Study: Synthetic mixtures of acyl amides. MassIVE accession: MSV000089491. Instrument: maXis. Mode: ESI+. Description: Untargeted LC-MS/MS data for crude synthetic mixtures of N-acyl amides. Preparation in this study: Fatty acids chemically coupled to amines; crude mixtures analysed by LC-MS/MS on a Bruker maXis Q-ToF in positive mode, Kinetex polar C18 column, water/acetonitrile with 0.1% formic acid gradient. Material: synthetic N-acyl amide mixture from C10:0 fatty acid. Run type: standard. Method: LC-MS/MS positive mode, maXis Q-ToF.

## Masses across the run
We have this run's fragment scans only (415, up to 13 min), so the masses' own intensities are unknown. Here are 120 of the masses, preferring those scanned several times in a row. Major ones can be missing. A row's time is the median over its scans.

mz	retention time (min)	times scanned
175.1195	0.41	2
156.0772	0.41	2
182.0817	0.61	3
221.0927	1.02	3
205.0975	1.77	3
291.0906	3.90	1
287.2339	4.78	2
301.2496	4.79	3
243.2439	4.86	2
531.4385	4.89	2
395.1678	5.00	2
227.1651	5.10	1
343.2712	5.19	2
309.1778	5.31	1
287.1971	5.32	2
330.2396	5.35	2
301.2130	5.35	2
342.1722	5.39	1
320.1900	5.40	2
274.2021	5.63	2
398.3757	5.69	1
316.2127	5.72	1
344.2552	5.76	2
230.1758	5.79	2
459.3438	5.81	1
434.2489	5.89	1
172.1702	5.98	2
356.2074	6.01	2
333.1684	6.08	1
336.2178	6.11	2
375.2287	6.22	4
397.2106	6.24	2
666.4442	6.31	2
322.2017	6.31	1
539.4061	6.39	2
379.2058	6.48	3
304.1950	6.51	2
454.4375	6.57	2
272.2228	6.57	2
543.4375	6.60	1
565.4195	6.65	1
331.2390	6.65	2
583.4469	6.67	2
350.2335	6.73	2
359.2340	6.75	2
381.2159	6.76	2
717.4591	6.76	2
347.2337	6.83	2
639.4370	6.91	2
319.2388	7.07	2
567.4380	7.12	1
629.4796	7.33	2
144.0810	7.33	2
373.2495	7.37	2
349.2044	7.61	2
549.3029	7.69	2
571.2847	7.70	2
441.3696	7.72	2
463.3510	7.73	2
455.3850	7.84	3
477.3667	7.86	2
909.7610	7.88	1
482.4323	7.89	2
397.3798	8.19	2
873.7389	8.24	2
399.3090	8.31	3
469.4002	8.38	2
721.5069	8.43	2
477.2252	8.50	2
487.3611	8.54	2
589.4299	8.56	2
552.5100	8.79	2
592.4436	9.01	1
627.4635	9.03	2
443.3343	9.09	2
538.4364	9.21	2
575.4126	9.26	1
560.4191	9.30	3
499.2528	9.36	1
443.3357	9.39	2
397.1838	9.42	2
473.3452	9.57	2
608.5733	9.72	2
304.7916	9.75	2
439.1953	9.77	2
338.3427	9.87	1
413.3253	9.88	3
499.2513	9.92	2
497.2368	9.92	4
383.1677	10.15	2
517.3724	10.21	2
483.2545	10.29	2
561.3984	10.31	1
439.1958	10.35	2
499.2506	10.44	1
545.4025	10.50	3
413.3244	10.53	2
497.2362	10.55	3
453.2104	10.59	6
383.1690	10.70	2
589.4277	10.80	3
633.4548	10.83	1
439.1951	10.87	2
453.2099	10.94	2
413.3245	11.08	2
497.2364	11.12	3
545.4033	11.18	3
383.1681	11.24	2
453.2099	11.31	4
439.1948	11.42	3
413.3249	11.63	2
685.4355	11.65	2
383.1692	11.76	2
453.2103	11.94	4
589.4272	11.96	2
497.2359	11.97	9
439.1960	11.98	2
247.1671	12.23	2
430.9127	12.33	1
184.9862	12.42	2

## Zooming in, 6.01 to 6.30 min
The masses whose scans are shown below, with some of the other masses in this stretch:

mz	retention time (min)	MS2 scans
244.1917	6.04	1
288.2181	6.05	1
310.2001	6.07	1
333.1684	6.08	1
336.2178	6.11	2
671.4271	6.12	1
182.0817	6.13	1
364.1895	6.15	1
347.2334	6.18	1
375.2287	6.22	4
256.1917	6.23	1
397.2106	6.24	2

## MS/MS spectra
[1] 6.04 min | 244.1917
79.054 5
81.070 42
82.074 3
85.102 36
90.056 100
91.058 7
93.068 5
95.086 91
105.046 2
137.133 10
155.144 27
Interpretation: Ion C13H26NO3+, likely [M+H]+ of C13H25NO3; structure open. Likely class: Carboxylic acids and derivatives.
Peak formulas, by exact mass:
155.144 C10H19O+ loss of C3H7NO2
137.133 C10H17+ loss of C3H9NO3
95.086 C7H11+ loss of C6H15NO3
90.056 C3H8NO2+ loss of C10H18O
85.102 C6H13+ loss of C7H13NO3
81.070 C6H9+ loss of C7H17NO3
79.054 C6H7+
Possible structures for C13H25NO3 [M+H]+ (probability):
Ala-C10:0, CCCCCCCCCC(=O)NC(C)C(=O)O 24%
something else 76%

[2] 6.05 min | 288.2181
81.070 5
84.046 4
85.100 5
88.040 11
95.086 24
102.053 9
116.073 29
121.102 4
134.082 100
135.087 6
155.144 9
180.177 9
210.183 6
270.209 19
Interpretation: Composition C15H30NO4+; not identified further. Likely class: Carboxylic acids and derivatives.
Peak formulas, by exact mass:
155.144 C10H19O+ loss of C5H11NO3
134.082 C5H12NO3+ loss of C10H18O
95.086 C7H11+ loss of C8H19NO4
88.040 C3H6NO2+
81.070 C6H9+

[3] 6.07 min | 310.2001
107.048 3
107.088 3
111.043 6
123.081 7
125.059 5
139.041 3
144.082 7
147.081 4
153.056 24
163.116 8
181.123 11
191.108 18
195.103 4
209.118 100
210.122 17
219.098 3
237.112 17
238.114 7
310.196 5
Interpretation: Ion C15H29NNaO4+, likely [M+Na]+ of C15H29NO4; structure open. Likely class: Carboxylic acids and derivatives. Another ion of the same compound would help confirm this.
Peak formulas, by exact mass:
209.118 C12H17O3+
191.108 C12H15O2+
181.123 C11H17O2+
144.082 C10H10N+
123.081 C8H11O+

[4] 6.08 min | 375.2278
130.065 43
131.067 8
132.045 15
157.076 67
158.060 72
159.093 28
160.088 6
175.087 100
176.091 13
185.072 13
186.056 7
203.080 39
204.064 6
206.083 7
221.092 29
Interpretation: Ion C21H31N2O4+, likely [M+H]+ of C21H30N2O4; structure open.
Peak formulas, by exact mass:
221.092 C11H13N2O3+ loss of C10H18O
206.083 C11H12NO3+ loss of C10H19NO
186.056 C11H8NO2+ loss of C10H23NO2
185.072 C11H9N2O+ loss of C10H22O3
175.087 C10H11N2O+
158.060 C10H8NO+
157.076 C10H9N2+
132.045 C8H6NO+
130.065 C9H8N+
Possible structures for C21H30N2O4 [M+H]+ (probability):
CCCCCCCCCC(=O)NC(CC1C(=O)Nc2ccccc21)C(=O)O (in silico) 7%
CCCCCCCCCC(=O)NC(Cc1c[nH]c2ccc(O)cc12)C(=O)O (in silico) 6%
something else 87%

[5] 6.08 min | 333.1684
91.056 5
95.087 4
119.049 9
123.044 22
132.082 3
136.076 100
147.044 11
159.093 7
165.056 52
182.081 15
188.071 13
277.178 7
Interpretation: Composition C17H26NaO5+; not identified further. Another ion of the same compound would help confirm this. Some main peaks are unassigned, so the spectrum may be mixed.

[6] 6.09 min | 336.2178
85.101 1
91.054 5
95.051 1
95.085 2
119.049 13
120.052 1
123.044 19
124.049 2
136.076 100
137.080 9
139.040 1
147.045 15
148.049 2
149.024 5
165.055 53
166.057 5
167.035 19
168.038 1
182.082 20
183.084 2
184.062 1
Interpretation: Putatively C10:0 N-Acyl Tyrosine (C19H29NO4, [M+H]+): CCCCCCCCCC(=O)NC(Cc1ccc(O)cc1)C(=O)O. Compound class: Organic acids and derivatives / Carboxylic acids and derivatives.
Peak formulas, by exact mass:
182.082 C9H12NO3+ loss of C10H18O
165.055 C9H9O3+ loss of C10H21NO
147.045 C9H7O2+ loss of C10H23NO2
136.076 C8H10NO+ tyrosine immonium
123.044 C7H7O2+
119.049 C8H7O+
95.085 C7H11+
91.054 C7H7+ benzyl/tropylium
85.101 C6H13+

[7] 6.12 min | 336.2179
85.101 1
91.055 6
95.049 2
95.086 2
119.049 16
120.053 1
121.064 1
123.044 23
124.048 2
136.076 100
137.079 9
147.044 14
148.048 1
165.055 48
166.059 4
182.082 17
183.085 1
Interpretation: C10:0 N-Acyl Tyrosine, C19H29NO4, [M+H]+, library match (level 2). SMILES C(CCCCC)CCCC(=O)NC(Cc1ccc(O)cc1)C(=O)O No standard was run, so an isomer is possible. Belongs to Carboxylic acids and derivatives.
Peak formulas, by exact mass:
182.082 C9H12NO3+ loss of C10H18O
165.055 C9H9O3+ loss of C10H21NO
147.044 C9H7O2+ loss of C10H23NO2
136.076 C8H10NO+ tyrosine immonium
123.044 C7H7O2+
121.064 C8H9O+
119.049 C8H7O+
95.086 C7H11+
95.049 C6H7O+
91.055 C7H7+ benzyl/tropylium
85.101 C6H13+

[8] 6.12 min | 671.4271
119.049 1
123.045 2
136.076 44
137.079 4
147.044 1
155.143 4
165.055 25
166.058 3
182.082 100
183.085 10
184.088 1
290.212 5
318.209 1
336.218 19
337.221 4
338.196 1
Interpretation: Comes out with scan 6, and together they fit one molecule, C19H29NO4, as [M+H]+ there and [2M+H]+ here. So this ion is probably C38H59N2O8+.
Peak formulas, by exact mass:
336.218 C19H30NO4+
290.212 C18H28NO2+
182.082 C9H12NO3+
165.055 C9H9O3+
136.076 C8H10NO+

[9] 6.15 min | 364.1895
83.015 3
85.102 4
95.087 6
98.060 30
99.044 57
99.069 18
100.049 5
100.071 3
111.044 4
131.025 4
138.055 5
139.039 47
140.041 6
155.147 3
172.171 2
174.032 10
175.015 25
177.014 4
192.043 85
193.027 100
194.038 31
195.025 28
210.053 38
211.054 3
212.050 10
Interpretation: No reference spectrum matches. No confident formula. Small ions: 139.039 C7H7O3+, 138.055 C7H8NO2+, 99.044 C5H7O2+, 98.060 C5H8NO+.

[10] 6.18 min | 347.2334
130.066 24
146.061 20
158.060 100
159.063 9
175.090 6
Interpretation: Tentative composition C20H31N2O3+.
Peak formulas, by exact mass:
158.060 C10H8NO+ loss of C10H23NO2
146.061 C9H8NO+
130.066 C9H8N+

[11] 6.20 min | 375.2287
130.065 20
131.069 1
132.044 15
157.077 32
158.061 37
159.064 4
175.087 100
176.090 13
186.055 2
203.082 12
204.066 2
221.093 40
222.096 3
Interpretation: Ion C21H31N2O4+, likely [M+H]+ of C21H30N2O4; structure open.
Peak formulas, by exact mass:
221.093 C11H13N2O3+ loss of C10H18O
203.082 C11H11N2O2+ loss of C10H20O2
175.087 C10H11N2O+
158.061 C10H8NO+
157.077 C10H9N2+
132.044 C8H6NO+
130.065 C9H8N+
Possible structures for C21H30N2O4 [M+H]+ (probability):
CCCCCCCCCC(=O)NC(CC1C(=O)Nc2ccccc21)C(=O)O (in silico) 7%
CCCCCCCCCC(=O)NC(Cc1c[nH]c2ccc(O)cc12)C(=O)O (in silico) 6%
something else 87%

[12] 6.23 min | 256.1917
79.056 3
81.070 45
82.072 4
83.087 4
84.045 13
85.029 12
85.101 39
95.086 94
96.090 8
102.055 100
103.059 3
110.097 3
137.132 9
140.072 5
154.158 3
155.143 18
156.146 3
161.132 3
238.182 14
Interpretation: Ion C14H26NO3+, likely [M+H]+ of C14H25NO3; structure open. Likely class: Carboxylic acids and derivatives.
Peak formulas, by exact mass:
238.182 C14H24NO2+ loss of H2O
155.143 C10H19O+ loss of C4H7NO2
137.132 C10H17+ loss of C4H9NO3
102.055 C4H8NO2+ loss of C10H18O
95.086 C7H11+ loss of C7H15NO3
85.101 C6H13+ loss of C8H13NO3
85.029 C4H5O2+ loss of C10H21NO
84.045 C4H6NO+ loss of C10H20O2
81.070 C6H9+ loss of C8H17NO3
Possible structures for C14H25NO3 [M+H]+ (probability):
C10-homoserine lactone, CCCCCCCCCC(=O)NC1CCOC1=O 15%
something else 85%

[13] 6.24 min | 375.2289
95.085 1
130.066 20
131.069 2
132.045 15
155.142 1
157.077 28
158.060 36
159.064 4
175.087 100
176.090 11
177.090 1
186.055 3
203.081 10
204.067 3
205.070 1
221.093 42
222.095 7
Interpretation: Ion C21H31N2O4+, likely [M+H]+ of C21H30N2O4; structure open.
Peak formulas, by exact mass:
221.093 C11H13N2O3+ loss of C10H18O
203.081 C11H11N2O2+ loss of C10H20O2
175.087 C10H11N2O+
158.060 C10H8NO+
157.077 C10H9N2+
132.045 C8H6NO+
130.066 C9H8N+
Possible structures for C21H30N2O4 [M+H]+ (probability):
CCCCCCCCCC(=O)NC(CC1C(=O)Nc2ccccc21)C(=O)O (in silico) 7%
CCCCCCCCCC(=O)NC(Cc1c[nH]c2ccc(O)cc12)C(=O)O (in silico) 6%
something else 87%

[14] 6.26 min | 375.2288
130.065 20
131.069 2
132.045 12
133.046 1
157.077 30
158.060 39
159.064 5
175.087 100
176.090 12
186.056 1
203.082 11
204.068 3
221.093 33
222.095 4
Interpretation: Ion C21H31N2O4+, likely [M+H]+ of C21H30N2O4; structure open.
Peak formulas, by exact mass:
221.093 C11H13N2O3+ loss of C10H18O
203.082 C11H11N2O2+ loss of C10H20O2
175.087 C10H11N2O+
158.060 C10H8NO+
157.077 C10H9N2+
132.045 C8H6NO+
130.065 C9H8N+
Possible structures for C21H30N2O4 [M+H]+ (probability):
CCCCCCCCCC(=O)NC(CC1C(=O)Nc2ccccc21)C(=O)O (in silico) 7%
CCCCCCCCCC(=O)NC(Cc1c[nH]c2ccc(O)cc12)C(=O)O (in silico) 6%
something else 87%

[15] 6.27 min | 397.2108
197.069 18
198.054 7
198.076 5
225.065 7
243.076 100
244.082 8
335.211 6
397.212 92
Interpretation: Comes out with scan 4, and the two masses fit one molecule, C21H30N2O4, as [M+H]+ there and [M+Na]+ here. So this ion is probably C21H30N2NaO4+.

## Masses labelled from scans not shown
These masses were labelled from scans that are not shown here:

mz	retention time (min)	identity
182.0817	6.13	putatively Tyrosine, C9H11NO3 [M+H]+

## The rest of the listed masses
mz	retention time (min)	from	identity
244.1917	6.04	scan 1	probably C13H25NO3 [M+H]+
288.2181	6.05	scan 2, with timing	probably [M+H]+ of the molecule that gives 310.2001 (C15H29NO4)
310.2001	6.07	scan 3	probably C15H29NO4 [M+Na]+
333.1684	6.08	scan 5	probably C17H26NaO5+ (the spectrum may be mixed)
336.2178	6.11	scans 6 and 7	putatively C10:0 N-Acyl Tyrosine, C19H29NO4 [M+H]+
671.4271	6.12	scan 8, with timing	probably [2M+H]+ of the molecule that gives 336.2178 (putatively C10:0 N-Acyl Tyrosine)
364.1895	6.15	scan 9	not assigned
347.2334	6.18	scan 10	tentatively C20H31N2O3+
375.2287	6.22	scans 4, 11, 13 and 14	probably C21H30N2O4 [M+H]+
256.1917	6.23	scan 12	probably C14H25NO3 [M+H]+
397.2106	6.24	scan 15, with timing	probably [M+Na]+ of the molecule that gives 375.2287 (C21H30N2O4)

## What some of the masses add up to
- At 6.07 min, 2 masses probably come from one molecule, C15H29NO4: 310.2001 [M+Na]+ and 288.2181 [M+H]+.
- At 6.11 min, 2 masses probably come from one molecule, putatively C10:0 N-Acyl Tyrosine (C19H29NO4): 336.2178 [M+H]+ and 671.4271 [2M+H]+.
- At 6.22 min, 2 masses probably come from one molecule, C21H30N2O4: 375.2287 [M+H]+ and 397.2106 [M+Na]+.